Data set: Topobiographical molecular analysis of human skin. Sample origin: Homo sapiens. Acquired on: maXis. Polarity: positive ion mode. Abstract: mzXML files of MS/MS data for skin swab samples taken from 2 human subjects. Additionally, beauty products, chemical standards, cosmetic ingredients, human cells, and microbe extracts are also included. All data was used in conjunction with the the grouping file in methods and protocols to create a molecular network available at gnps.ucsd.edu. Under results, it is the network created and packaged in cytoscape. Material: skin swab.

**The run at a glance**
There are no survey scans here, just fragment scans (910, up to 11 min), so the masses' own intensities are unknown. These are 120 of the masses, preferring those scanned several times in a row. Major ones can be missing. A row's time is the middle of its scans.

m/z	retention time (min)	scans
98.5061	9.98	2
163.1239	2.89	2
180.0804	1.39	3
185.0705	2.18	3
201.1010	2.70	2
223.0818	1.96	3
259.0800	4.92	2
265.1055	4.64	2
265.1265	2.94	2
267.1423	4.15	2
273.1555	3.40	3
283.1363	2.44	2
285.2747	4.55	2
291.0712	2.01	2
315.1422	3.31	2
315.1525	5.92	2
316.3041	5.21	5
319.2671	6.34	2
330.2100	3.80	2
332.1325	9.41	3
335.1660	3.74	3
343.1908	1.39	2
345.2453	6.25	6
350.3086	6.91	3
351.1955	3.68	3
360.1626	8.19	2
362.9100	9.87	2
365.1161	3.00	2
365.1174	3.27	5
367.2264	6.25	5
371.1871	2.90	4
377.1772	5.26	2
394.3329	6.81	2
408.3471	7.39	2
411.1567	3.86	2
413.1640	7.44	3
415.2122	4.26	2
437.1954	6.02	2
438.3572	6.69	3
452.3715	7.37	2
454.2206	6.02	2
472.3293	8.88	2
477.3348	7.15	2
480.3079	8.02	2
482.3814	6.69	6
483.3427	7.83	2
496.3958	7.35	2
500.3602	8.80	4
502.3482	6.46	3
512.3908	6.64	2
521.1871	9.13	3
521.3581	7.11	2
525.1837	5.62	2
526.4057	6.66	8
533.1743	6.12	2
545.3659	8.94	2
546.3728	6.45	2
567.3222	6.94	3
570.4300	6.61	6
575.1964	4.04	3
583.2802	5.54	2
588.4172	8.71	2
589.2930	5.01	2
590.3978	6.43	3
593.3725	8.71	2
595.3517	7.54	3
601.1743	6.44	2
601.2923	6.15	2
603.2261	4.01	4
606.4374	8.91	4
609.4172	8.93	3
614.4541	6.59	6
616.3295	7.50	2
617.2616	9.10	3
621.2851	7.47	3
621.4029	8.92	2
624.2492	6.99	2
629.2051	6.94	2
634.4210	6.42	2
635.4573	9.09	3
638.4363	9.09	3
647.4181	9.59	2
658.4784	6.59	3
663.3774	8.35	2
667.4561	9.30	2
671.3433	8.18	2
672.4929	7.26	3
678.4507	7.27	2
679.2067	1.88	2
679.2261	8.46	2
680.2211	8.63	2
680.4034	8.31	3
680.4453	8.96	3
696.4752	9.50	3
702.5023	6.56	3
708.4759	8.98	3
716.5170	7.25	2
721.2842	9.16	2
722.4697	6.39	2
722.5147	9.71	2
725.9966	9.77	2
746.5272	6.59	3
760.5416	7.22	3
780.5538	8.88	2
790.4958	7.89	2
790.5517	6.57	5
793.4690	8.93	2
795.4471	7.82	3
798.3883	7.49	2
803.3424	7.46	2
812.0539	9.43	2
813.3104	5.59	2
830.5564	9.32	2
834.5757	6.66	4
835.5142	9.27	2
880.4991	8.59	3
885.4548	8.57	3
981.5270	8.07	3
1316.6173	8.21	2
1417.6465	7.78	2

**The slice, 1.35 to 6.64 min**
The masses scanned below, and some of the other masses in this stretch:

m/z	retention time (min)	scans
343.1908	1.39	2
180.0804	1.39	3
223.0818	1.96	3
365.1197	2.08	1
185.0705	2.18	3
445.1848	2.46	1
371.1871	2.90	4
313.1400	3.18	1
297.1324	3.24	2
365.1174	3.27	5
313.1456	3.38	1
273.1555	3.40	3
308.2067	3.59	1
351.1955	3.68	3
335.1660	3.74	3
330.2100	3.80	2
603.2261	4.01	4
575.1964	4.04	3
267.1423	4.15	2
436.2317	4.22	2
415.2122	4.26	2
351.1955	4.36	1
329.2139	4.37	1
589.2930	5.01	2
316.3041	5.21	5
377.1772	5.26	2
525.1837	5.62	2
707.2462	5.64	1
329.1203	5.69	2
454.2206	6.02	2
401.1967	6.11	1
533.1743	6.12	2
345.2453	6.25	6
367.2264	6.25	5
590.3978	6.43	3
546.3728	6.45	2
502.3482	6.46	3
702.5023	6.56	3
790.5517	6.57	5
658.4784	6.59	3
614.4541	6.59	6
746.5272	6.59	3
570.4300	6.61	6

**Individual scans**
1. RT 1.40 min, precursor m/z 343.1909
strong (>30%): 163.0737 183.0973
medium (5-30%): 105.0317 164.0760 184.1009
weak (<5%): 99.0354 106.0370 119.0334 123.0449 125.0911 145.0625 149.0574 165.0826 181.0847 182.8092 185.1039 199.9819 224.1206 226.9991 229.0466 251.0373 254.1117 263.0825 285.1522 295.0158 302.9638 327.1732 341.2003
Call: Tentative composition C21H27O4+. Much of the strong signal is not assigned to this ion.

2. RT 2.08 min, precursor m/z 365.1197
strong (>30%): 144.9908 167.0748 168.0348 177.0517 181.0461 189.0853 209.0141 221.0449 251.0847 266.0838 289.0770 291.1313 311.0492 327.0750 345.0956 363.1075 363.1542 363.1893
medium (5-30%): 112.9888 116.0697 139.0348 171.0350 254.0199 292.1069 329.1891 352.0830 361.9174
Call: Tentative composition C16H22NaO8+. Another ion of the same compound would help confirm this.

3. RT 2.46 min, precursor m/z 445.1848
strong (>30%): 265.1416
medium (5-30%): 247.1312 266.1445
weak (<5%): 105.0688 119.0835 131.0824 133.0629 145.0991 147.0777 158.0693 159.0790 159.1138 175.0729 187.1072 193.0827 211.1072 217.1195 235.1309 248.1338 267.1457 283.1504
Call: Tentative composition C22H30NaO8+. This scan alone may not settle the call.

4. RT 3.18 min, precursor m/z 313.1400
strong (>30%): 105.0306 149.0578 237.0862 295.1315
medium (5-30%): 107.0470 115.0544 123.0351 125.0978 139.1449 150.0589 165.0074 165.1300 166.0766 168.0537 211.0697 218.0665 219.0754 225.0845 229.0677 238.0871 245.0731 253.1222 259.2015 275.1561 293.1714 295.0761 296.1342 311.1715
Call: Tentative composition C19H21O4+. This scan alone may not settle the call.

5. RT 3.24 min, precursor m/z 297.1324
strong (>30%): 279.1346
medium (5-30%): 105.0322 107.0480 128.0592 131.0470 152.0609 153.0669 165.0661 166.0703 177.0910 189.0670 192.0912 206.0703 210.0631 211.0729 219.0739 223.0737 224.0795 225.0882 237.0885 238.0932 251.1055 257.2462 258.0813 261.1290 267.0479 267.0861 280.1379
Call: Tentative composition C13H22NaO6+. This spectrum alone may not be enough to confirm it.

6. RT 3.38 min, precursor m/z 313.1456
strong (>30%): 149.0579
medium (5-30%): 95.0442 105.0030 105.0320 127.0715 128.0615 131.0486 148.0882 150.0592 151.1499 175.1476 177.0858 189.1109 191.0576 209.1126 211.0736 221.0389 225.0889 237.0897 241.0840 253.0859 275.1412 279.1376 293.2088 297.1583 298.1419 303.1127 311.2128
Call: Tentative composition C19H21O4+. This scan alone may not settle the call.
Fragment ions:
  253.0859 C16H13O3+
  241.0840 C15H13O3+
  237.0897 C16H13O2+
  225.0889 C15H13O2+
  211.0736 C14H11O2+
  149.0579 C9H9O2+
  131.0486 C9H7O+
  105.0320 C7H5O+

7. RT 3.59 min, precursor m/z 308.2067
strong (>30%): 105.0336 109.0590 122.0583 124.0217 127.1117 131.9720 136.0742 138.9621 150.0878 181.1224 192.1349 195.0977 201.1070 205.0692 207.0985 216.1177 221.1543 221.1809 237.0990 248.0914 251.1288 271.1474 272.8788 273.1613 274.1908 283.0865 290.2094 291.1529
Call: Tentative composition C14H30NO6+. This scan alone may not settle the call.

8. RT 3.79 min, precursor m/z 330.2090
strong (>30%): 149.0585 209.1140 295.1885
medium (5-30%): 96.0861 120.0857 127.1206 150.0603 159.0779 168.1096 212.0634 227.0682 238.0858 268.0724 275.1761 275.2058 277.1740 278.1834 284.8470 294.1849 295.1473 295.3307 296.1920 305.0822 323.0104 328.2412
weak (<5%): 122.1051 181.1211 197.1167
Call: Tentative composition C20H28NO3+. This scan alone may not settle the call.
Fragment ions:
  294.1849 C20H24NO+
  209.1140 C12H17O3+
  197.1167 C11H17O3+
  181.1211 C11H17O2+
  159.0779 C11H11O+
  149.0585 C9H9O2+

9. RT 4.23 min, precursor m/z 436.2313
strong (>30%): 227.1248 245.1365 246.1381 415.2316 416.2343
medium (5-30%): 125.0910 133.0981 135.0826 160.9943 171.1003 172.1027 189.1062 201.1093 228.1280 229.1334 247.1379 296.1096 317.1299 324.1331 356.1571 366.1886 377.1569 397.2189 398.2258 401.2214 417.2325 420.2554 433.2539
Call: Tentative composition C23H34NO7+. This spectrum alone may not be enough to confirm it.
Fragment ions:
  397.2189 C21H33O7+
  377.1569 C20H25O7+
  366.1886 C19H28NO6+
  296.1096 C14H18NO6+
  245.1365 C12H21O5+
  227.1248 C12H19O4+
  201.1093 C10H17O4+
  171.1003 C9H15O3+

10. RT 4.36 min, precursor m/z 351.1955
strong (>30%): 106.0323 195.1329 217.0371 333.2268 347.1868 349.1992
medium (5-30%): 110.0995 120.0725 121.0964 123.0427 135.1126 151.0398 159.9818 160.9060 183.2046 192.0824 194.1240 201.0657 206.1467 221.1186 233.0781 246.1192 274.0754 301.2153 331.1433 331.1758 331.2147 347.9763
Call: Tentative composition C21H28NaO3+. Another ion of the same compound would help confirm this.

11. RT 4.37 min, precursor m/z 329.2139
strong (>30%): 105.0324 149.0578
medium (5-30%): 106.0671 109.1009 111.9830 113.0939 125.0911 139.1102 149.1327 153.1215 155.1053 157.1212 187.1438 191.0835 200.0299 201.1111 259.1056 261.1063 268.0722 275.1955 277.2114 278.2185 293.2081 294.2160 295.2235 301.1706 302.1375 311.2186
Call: Tentative composition C21H29O3+. This scan alone may not settle the call.
Fragment ions:
  157.1212 C9H17O2+
  155.1053 C9H15O2+
  149.1327 C11H17+
  149.0578 C9H9O2+
  139.1102 C9H15O+
  113.0939 C7H13O+
  109.1009 C8H13+
  105.0324 C7H5O+

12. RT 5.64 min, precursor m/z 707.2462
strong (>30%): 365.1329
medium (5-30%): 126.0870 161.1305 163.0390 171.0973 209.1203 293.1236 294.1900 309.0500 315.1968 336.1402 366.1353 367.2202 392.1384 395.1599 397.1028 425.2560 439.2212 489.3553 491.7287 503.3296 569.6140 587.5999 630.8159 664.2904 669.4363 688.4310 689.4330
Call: Tentative composition C32H44NaO16+. This scan alone may not settle the call.
Fragment ions:
  439.2212 C30H31O3+
  425.2560 C23H37O7+
  367.2202 C22H32NaO3+
  315.1968 C20H27O3+
  293.1236 C12H21O8+
  171.0973 C7H16NaO3+
  163.0390 C9H7O3+

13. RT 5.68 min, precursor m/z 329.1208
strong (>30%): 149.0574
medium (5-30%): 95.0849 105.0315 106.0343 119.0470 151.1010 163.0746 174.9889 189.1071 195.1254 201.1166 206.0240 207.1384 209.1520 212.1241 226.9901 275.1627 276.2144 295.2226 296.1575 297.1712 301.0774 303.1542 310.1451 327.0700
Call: C16H17N4O4+; most likely C16H16N4O4 as [M+H]+. No structure assigned. This scan alone may not settle the call.
Fragment ions:
  163.0746 C10H11O2+
  95.0849 C7H11+

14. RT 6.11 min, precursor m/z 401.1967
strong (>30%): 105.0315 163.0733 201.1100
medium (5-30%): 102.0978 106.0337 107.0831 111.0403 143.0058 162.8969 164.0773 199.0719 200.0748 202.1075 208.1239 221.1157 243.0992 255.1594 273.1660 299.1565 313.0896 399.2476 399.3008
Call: C23H29O6+; most likely C23H28O6 as [M+H]+. No structure assigned.
Structure candidates for C23H28O6 [M+H]+, most likely first:
  2-[2-(2-benzoyloxypropoxy)propoxy]propyl benzoate, CC(COC(=O)c1ccccc1)OCC(C)OCC(C)OC(=O)c1ccccc1: 48%
  3-[3-(3-benzoyloxypropoxy)propoxy]propyl benzoate, O=C(OCCCOCCCOCCCOC(=O)c1ccccc1)c1ccccc1: 16%
  none of these: 36%
Fragment ions:
  255.1594 C14H23O4+
  243.0992 C15H15O3+
  221.1157 C13H17O3+
  201.1100 C10H17O4+
  199.0719 C13H11O2+
  163.0733 C10H11O2+
  107.0831 C8H11+
  105.0315 C7H5O+

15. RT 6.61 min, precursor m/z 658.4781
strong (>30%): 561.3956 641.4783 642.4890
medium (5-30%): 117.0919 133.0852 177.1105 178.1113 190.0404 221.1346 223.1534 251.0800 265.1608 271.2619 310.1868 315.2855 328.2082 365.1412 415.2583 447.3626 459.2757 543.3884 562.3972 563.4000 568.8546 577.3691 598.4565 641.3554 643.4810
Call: Tentative composition C32H68NO12+. This spectrum alone may not be enough to confirm it.
Fragment ions:
  561.3956 C30H57O9+
  543.3884 C30H55O8+
  459.2757 C20H43O11+
  447.3626 C25H51O6+
  328.2082 C17H30NO5+
  315.2855 C19H39O3+
  310.1868 C13H28NO7+
  271.2619 C17H35O2+
  265.1608 C12H25O6+
  223.1534 C10H23O5+
  221.1346 C10H21O5+
  177.1105 C8H17O4+
  133.0852 C6H13O3+
  117.0919 C6H13O2+

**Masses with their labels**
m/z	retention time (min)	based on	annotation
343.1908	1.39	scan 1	tentatively C21H27O4+ (the spectrum may be mixed)
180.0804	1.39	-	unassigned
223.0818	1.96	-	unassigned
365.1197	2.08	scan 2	tentatively C16H22NaO8+
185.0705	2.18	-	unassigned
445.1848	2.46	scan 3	tentatively C22H30NaO8+
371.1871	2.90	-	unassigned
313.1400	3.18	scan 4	tentatively C19H21O4+
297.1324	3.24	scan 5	tentatively C13H22NaO6+
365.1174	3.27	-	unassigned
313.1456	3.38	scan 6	tentatively C19H21O4+
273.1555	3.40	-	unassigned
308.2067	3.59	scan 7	tentatively C14H30NO6+
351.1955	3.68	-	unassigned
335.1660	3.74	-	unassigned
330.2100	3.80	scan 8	tentatively C20H28NO3+
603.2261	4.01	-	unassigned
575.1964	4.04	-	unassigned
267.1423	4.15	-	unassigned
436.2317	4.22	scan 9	tentatively C23H34NO7+
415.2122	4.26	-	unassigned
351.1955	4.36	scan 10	tentatively C21H28NaO3+
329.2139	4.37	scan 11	tentatively C21H29O3+
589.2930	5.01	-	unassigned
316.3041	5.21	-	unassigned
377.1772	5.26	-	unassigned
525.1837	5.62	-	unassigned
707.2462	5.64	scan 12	tentatively C32H44NaO16+
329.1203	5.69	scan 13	probably C16H16N4O4 [M+H]+
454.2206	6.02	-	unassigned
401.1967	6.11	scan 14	probably C23H28O6 [M+H]+
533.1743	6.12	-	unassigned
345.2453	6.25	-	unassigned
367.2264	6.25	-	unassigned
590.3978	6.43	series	likely a PEG-type polymer or detergent, one of a series 44.026 Da apart in neutral mass
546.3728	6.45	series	likely a PEG-type polymer or detergent, one of a series 44.026 Da apart in neutral mass
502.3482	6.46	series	likely a PEG-type polymer or detergent, one of a series 44.026 Da apart in neutral mass
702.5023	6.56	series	likely a PEG-type polymer or detergent, one of a series 44.026 Da apart in neutral mass
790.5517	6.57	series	likely a PEG-type polymer or detergent, one of a series 44.026 Da apart in neutral mass
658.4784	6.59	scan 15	tentatively C32H68NO12+, in a PEG-type series, so probably a contaminant
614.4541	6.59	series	likely a PEG-type polymer or detergent, one of a series 44.026 Da apart in neutral mass
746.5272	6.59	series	likely a PEG-type polymer or detergent, one of a series 44.026 Da apart in neutral mass
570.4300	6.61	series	likely a PEG-type polymer or detergent, one of a series 44.026 Da apart in neutral mass